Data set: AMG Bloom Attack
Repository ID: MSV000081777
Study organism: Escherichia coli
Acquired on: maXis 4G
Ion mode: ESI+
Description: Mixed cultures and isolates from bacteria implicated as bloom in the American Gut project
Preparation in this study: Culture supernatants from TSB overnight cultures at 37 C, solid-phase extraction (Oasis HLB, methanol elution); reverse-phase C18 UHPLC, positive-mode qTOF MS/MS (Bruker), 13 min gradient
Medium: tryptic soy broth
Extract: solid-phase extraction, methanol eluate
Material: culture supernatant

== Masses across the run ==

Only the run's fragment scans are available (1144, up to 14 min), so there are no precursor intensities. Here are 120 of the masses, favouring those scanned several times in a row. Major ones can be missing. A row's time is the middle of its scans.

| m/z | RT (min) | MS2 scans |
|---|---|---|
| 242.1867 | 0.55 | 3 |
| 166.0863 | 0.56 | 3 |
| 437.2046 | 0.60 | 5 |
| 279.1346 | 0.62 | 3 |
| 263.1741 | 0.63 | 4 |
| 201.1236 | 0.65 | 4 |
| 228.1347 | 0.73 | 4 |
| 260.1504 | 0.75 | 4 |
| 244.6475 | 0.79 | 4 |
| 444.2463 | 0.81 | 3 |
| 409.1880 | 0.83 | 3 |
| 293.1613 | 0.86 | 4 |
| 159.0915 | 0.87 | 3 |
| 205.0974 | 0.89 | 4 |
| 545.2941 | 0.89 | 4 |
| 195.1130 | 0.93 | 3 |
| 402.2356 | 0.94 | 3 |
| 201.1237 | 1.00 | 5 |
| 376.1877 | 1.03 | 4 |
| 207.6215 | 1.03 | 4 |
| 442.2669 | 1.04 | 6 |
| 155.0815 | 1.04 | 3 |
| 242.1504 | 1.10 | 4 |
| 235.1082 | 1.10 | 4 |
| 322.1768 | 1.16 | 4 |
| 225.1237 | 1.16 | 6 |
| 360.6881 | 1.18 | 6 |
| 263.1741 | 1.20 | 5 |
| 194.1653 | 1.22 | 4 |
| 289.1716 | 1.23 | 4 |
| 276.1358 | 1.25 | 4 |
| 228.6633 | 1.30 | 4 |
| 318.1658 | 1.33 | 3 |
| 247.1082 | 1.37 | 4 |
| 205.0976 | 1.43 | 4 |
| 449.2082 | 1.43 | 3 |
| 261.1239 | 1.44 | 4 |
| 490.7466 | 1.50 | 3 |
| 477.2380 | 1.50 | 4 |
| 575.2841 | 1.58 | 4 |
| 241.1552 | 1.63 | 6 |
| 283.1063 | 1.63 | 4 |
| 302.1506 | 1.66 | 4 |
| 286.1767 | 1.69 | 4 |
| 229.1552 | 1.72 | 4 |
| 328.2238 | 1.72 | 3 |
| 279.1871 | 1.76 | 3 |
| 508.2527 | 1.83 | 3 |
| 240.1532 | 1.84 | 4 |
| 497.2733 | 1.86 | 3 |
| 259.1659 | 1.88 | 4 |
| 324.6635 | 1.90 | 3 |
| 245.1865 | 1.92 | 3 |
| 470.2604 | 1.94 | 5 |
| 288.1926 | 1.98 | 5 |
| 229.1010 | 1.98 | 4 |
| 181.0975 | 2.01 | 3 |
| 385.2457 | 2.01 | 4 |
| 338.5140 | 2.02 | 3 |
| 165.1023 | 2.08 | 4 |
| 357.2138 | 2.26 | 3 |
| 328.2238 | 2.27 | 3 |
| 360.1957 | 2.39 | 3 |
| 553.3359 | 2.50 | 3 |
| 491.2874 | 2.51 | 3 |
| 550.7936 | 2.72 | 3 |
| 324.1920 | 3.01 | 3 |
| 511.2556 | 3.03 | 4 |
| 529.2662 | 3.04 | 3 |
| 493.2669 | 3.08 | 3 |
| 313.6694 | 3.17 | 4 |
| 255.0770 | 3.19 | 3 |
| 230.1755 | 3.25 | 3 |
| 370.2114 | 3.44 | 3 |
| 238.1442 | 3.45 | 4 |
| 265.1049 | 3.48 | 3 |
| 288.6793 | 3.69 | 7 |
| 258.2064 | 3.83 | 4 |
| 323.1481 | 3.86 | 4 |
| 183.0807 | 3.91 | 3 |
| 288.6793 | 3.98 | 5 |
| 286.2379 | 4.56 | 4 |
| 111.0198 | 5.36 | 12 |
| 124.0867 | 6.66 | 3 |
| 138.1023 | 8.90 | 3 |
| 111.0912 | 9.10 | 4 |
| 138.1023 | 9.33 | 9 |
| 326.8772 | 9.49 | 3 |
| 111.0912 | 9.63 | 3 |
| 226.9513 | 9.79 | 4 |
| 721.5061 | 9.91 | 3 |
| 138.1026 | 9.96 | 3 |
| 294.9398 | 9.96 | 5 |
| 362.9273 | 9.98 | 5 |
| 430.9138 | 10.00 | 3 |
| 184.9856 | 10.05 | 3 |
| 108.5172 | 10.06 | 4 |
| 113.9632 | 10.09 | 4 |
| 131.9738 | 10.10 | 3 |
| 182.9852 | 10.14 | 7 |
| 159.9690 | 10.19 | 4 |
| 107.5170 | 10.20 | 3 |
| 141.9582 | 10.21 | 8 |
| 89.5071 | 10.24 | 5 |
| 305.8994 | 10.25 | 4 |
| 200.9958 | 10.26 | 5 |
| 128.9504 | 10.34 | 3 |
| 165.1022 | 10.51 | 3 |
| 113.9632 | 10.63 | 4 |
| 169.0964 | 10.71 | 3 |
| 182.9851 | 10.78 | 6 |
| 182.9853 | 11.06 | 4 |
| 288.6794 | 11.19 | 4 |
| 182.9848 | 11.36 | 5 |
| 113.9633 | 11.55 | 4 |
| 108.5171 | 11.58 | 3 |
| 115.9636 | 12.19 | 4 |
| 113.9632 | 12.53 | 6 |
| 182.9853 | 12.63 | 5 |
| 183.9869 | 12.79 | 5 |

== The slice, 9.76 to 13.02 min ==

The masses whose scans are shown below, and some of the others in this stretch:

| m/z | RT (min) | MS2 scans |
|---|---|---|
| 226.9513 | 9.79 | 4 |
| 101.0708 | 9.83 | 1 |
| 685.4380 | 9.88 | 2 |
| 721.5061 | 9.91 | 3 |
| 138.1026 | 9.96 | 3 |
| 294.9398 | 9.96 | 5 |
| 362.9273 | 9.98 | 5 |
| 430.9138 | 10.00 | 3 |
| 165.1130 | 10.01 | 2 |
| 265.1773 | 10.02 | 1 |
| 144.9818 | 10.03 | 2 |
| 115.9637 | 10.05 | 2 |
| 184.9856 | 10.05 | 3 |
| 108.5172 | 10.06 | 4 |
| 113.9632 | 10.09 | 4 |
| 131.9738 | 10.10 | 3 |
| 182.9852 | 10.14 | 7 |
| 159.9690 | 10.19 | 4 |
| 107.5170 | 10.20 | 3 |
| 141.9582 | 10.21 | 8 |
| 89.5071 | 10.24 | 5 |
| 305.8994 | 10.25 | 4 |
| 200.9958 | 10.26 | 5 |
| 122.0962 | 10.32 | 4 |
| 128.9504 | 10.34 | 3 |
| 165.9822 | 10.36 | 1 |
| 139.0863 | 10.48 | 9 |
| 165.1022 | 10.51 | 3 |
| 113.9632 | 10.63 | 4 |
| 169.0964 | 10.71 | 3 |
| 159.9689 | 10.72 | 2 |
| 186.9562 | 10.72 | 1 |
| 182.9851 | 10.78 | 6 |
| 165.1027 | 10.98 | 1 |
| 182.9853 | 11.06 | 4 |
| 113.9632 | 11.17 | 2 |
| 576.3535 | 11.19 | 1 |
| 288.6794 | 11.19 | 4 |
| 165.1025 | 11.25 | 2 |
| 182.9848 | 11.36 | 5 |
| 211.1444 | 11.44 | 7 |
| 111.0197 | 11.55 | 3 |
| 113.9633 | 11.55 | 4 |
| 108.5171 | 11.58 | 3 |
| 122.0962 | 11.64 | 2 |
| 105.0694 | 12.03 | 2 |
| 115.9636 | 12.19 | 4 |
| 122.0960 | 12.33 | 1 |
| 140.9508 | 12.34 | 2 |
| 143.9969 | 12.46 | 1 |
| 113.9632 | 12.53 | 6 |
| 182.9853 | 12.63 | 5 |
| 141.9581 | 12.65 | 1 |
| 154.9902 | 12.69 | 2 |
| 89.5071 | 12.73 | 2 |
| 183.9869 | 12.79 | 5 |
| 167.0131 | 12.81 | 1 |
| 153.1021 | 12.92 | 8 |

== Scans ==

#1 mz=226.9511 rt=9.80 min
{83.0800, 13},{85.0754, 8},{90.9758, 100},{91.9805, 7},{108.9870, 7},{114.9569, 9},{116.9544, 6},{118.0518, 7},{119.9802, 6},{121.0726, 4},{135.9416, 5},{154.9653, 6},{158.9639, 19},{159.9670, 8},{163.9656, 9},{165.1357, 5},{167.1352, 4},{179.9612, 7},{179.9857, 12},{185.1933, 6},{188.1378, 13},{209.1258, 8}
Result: Reads as salt cluster ion. This scan alone may not settle the call.

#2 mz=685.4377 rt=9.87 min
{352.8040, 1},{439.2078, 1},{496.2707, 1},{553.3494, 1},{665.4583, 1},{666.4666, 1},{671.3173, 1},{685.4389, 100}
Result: Best ion formula, uncertain: C42H63NaO4P+. Another ion of the same compound would help confirm this.

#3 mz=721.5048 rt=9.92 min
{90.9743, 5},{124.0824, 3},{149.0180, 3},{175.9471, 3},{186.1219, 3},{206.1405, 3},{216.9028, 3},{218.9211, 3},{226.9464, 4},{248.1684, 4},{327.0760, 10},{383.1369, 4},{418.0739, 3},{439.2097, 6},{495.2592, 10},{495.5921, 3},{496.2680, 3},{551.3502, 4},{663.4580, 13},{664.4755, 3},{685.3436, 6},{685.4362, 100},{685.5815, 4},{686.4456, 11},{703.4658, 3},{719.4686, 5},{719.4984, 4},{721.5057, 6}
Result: Best ion formula, uncertain: C44H70N2O4P+. Another ion of the same compound would help confirm this. Some main peaks are unassigned, so the spectrum may be mixed.

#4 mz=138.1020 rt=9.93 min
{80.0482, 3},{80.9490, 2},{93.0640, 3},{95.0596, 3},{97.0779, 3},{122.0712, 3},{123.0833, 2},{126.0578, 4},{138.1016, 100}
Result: Best ion formula, uncertain: C7H12N3+.

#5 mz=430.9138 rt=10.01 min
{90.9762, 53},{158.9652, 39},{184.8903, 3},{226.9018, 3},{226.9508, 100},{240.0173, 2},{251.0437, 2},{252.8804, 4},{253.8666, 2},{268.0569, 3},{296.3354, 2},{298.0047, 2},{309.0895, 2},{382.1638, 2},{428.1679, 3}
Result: Reads as salt cluster ion.

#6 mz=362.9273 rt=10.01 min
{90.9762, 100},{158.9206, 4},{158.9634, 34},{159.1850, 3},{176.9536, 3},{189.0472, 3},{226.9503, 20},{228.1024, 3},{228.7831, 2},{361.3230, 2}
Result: Reads as salt cluster ion.

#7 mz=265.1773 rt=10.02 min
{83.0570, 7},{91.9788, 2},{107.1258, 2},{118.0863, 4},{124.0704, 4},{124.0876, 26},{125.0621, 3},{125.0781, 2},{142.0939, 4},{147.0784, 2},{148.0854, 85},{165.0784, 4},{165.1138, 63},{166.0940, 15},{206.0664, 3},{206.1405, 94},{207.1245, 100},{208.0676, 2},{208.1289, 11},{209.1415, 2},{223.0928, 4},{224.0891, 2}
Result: Best ion formula, uncertain: C12H21N6O+. Another ion of the same compound would help confirm this.
Annotated peaks: 207.1245: C10H15N4O+ loss of C2H6N2; 206.1405: C10H16N5+ loss of C2H5NO; 165.1138: C8H13N4+ loss of C4H8N2O; 165.0784: C7H9N4O+ loss of C5H12N2; 148.0854: C8H10N3+ loss of C4H11N3O; 124.0876: C6H10N3+ loss of C6H11N3O

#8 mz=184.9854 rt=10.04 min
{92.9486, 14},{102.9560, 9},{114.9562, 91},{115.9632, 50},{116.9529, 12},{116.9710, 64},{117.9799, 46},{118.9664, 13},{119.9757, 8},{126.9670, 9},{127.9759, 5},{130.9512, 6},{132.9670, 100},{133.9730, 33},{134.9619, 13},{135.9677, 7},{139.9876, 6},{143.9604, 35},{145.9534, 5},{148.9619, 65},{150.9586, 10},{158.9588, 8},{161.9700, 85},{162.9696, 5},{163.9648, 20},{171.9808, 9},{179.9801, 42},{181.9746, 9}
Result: Reads as inorganic or metal-containing ion.

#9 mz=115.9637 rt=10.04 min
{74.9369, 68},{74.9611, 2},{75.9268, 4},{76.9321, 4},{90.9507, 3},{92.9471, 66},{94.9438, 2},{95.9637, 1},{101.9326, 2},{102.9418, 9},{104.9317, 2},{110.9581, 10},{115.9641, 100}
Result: Reads as inorganic or metal-containing ion.

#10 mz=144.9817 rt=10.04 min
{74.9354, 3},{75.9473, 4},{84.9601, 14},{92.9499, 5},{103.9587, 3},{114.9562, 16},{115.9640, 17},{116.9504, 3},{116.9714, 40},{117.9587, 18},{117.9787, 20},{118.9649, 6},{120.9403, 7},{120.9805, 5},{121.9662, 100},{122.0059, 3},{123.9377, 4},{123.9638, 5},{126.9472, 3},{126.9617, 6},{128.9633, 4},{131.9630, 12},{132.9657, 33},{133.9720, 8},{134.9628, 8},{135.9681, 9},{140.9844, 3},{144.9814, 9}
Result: Best ion formula, uncertain: C5H2N2NaS+. This scan alone may not settle the call. Some main peaks are unassigned, so the spectrum may be mixed.

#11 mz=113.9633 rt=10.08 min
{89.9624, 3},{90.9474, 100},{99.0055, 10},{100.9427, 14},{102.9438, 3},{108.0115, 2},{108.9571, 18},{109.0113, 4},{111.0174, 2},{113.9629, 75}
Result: Reads as inorganic or metal-containing ion.

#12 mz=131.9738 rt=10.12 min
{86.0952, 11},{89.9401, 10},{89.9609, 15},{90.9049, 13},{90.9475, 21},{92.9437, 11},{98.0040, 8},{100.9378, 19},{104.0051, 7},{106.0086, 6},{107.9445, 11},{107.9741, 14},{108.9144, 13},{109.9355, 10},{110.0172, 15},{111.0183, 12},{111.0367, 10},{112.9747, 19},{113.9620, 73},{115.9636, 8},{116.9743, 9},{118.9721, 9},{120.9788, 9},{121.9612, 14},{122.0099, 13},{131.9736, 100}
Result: Likely iron adduct ion: FeC2H6NO2+. This scan alone may not settle the call.

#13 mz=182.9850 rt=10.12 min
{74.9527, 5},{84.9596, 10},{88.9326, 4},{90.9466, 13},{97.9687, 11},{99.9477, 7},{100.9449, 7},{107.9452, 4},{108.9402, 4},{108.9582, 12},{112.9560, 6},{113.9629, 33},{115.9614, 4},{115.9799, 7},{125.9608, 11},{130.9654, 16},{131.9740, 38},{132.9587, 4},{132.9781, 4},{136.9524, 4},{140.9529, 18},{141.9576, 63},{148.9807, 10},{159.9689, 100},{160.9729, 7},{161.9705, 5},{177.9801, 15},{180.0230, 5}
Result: Reads as inorganic or metal-containing ion.

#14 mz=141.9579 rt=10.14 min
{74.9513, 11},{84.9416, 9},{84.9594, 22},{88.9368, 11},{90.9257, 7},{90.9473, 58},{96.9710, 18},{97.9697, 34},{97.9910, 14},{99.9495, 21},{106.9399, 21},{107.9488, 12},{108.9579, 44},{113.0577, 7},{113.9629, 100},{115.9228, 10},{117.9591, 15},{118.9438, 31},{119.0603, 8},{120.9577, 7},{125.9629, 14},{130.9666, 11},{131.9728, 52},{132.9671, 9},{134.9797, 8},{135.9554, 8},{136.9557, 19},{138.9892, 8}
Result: Reads as inorganic or metal-containing ion.

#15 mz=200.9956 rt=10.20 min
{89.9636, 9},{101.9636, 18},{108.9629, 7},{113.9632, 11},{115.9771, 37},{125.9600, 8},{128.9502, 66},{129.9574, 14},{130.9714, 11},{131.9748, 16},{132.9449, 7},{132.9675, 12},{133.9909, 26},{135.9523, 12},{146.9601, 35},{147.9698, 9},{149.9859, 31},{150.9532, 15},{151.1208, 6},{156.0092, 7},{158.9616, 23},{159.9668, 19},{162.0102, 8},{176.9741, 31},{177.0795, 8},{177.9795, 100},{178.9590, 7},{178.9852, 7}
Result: Reads as inorganic or metal-containing ion.

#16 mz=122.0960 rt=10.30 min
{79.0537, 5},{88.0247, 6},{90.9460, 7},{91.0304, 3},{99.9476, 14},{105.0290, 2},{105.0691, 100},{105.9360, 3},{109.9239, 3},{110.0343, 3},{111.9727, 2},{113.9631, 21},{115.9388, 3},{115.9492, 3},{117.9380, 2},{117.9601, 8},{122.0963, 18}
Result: The ion is C8H12N+. Likely class: Benzene and substituted derivatives.
Annotated peaks: 122.0963: C8H12N+ precursor; 105.0691: C8H9+ loss of NH3; 79.0537: C6H7+ loss of C2H5N

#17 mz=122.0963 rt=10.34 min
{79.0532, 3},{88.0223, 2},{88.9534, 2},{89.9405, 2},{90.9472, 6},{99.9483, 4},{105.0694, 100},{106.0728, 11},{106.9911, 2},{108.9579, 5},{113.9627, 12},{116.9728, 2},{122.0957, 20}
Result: The ion is C8H12N+. Likely class: Benzene and substituted derivatives.
Annotated peaks: 122.0957: C8H12N+ precursor; 105.0694: C8H9+ loss of NH3

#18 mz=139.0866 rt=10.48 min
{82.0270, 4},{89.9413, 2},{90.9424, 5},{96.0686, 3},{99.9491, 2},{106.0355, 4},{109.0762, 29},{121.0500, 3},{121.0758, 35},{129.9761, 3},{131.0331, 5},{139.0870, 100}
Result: C7H11N2O+; most likely C7H10N2O as [M+H]+. No structure assigned.
Annotated peaks: 139.0870: C7H11N2O+ precursor; 121.0758: C7H9N2+ loss of H2O; 109.0762: C6H9N2+ loss of CH2O; 82.0270: C4H4NO+ loss of C3H7N
Chance of each structure for C7H10N2O [M+H]+: 20% (5-cyclopropyl-1H-imidazol-2-yl)methanol, OCc1ncc(C2CC2)[nH]1; 19% 4,4a,5,8-tetrahydro-2H-pyrido[2,3-d][1,3]oxazine, C1=CNC2=NCOCC2C1; 14% 3-(2-methyl-1H-imidazol-5-yl)prop-2-en-1-ol, Cc1ncc(C=CCO)[nH]1; 47% something else

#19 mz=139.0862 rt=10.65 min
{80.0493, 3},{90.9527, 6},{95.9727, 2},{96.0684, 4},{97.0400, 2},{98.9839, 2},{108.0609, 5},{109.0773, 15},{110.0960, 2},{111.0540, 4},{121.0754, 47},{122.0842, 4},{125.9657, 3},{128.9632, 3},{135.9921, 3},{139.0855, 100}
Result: C7H11N2O+; most likely C7H10N2O as [M+H]+. No structure assigned.
Annotated peaks: 139.0855: C7H11N2O+ precursor; 121.0754: C7H9N2+ loss of H2O; 111.0540: C5H7N2O+ loss of C2H4; 109.0773: C6H9N2+ loss of CH2O; 97.0400: C4H5N2O+ loss of C3H6; 80.0493: C5H6N+ loss of C2H5NO
Chance of each structure for C7H10N2O [M+H]+: 10% CCc1cncc(CO)n1 (in silico); 4% 1-hydroxy-N,3-dimethylpyridin-2-imine, CN=c1c(C)cccn1O; 86% something else

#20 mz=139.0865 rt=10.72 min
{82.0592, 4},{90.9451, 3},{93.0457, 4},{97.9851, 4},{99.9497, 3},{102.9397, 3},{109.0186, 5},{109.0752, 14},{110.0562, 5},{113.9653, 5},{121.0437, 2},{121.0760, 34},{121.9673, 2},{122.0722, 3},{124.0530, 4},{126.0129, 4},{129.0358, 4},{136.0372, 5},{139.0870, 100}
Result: C7H11N2O+; most likely C7H10N2O as [M+H]+. No structure assigned.
Annotated peaks: 139.0870: C7H11N2O+ precursor; 121.0760: C7H9N2+ loss of H2O; 109.0752: C6H9N2+ loss of CH2O; 93.0457: C5H5N2+ loss of C2H6O
Chance of each structure for C7H10N2O [M+H]+: 9% 3-(2-methyl-1H-imidazol-5-yl)prop-2-en-1-ol, Cc1ncc(C=CCO)[nH]1; 8% (5,6-dimethylpyrimidin-4-yl)methanol, Cc1ncnc(CO)c1C; 7% CCc1cncc(CO)n1 (in silico); 76% something else

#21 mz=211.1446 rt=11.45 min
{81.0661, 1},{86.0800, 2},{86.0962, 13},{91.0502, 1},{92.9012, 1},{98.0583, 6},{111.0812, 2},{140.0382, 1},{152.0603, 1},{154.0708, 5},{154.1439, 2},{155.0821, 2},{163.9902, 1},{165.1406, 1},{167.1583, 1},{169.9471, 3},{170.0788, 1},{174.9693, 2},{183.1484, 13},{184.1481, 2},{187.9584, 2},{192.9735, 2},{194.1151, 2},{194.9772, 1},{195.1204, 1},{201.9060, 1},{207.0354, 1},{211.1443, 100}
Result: The ion is C11H19N2O2+. Likely class: Carboxylic acids and derivatives.
Annotated peaks: 211.1443: C11H19N2O2+ precursor; 183.1484: C10H19N2O+ loss of CO; 155.0821: C7H11N2O2+ loss of C4H8; 111.0812: C7H11O+ loss of C4H8N2O; 98.0583: C5H8NO+ loss of C6H11NO; 91.0502: C2H7N2O2+ loss of C9H12; 86.0962: C5H12N+ loss of C6H7NO2
Chance of each structure for C11H18N2O2 [M+H]+: 10% Cyclo(proline-leucine), CC(C)CC1NC(=O)C2CCCN2C1=O; 90% something else

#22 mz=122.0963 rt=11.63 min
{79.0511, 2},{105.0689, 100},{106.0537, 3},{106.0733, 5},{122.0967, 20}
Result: The ion is C8H12N+. Likely class: Benzene and substituted derivatives.
Annotated peaks: 122.0967: C8H12N+ precursor; 105.0689: C8H9+ loss of NH3

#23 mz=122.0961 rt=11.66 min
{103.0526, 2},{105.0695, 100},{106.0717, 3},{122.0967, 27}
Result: The ion is C8H12N+. Likely class: Benzene and substituted derivatives.
Annotated peaks: 122.0967: C8H12N+ precursor; 105.0695: C8H9+ loss of NH3

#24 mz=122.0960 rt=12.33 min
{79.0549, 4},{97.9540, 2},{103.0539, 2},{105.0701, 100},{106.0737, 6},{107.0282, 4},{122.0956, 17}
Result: The ion is C8H12N+. Likely class: Benzene and substituted derivatives.
Annotated peaks: 122.0956: C8H12N+ precursor; 105.0701: C8H9+ loss of NH3

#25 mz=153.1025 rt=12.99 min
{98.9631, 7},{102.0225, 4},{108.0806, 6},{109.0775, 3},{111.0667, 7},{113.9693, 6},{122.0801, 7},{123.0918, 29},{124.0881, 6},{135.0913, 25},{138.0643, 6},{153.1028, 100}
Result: C8H13N2O+; most likely C8H12N2O as [M+H]+. No structure assigned.
Annotated peaks: 153.1028: C8H13N2O+ precursor; 135.0913: C8H11N2+ loss of H2O; 123.0918: C7H11N2+ loss of CH2O; 108.0806: C7H10N+ loss of CH3NO
Chance of each structure for C8H12N2O [M+H]+: 7% CCc1cncc(CCO)n1 (in silico); 5% Cc1cnc(CCO)c(C)n1 (in silico); 4% CCc1cnc(CCO)cn1 (in silico); 84% something else

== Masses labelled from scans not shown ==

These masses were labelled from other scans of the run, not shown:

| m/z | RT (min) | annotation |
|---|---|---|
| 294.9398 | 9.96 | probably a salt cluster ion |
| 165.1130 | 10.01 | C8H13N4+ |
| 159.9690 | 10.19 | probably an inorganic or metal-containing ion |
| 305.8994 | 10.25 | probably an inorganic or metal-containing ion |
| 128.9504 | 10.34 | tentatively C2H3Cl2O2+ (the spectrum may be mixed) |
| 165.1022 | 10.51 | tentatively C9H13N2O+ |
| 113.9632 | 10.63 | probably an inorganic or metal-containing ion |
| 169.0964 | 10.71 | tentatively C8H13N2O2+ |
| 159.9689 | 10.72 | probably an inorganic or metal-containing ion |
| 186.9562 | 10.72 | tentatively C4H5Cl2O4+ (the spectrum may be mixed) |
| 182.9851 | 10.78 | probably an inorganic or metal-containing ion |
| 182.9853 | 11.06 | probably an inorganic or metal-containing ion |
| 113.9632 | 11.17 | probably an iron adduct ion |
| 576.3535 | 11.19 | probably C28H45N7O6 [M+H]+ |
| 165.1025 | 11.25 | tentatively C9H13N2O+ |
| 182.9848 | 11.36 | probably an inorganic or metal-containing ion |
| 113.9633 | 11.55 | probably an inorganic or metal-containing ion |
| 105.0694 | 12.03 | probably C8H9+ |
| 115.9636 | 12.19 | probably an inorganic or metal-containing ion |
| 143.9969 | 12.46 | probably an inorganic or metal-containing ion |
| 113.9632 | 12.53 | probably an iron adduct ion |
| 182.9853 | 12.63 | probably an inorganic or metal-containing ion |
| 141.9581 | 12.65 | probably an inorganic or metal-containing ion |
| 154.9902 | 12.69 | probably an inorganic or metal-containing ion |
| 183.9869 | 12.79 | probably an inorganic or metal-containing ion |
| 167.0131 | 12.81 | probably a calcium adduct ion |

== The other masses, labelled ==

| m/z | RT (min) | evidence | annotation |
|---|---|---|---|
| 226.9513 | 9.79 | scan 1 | probably a salt cluster ion |
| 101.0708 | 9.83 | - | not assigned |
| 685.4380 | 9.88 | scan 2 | tentatively C42H63NaO4P+ |
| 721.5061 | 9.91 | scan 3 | tentatively C44H70N2O4P+ (the spectrum may be mixed) |
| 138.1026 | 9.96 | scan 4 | tentatively C7H12N3+ |
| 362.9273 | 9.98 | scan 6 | probably a salt cluster ion |
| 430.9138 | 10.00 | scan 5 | probably a salt cluster ion |
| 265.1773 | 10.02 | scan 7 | tentatively C12H21N6O+ |
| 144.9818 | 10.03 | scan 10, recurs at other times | tentatively C5H2N2NaS+ (the spectrum may be mixed) (perhaps background, or a peak's tail) |
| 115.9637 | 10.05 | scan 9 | probably an inorganic or metal-containing ion |
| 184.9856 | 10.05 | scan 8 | probably an inorganic or metal-containing ion |
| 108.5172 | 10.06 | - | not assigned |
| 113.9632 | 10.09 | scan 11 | probably an inorganic or metal-containing ion |
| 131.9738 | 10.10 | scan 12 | probably an iron adduct ion |
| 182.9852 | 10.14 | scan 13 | probably an inorganic or metal-containing ion |
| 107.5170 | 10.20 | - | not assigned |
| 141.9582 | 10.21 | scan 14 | probably an inorganic or metal-containing ion |
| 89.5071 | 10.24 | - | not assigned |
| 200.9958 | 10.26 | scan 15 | probably an inorganic or metal-containing ion |
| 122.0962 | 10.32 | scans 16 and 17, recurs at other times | C8H12N+ (perhaps background, or a peak's tail) |
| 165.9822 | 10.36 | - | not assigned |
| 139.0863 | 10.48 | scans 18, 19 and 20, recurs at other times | probably C7H10N2O [M+H]+ (perhaps background, or a peak's tail) |
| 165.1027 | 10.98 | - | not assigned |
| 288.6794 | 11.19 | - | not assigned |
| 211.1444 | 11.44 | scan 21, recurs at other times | C11H19N2O2+ (perhaps background, or a peak's tail) |
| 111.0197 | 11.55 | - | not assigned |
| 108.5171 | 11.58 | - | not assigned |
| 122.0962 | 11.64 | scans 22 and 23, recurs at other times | C8H12N+ (perhaps background, or a peak's tail) |
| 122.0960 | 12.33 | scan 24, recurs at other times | C8H12N+ (perhaps background, or a peak's tail) |
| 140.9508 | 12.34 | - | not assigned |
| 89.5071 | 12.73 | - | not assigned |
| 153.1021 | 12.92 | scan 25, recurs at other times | probably C8H12N2O [M+H]+ (perhaps background, or a peak's tail) |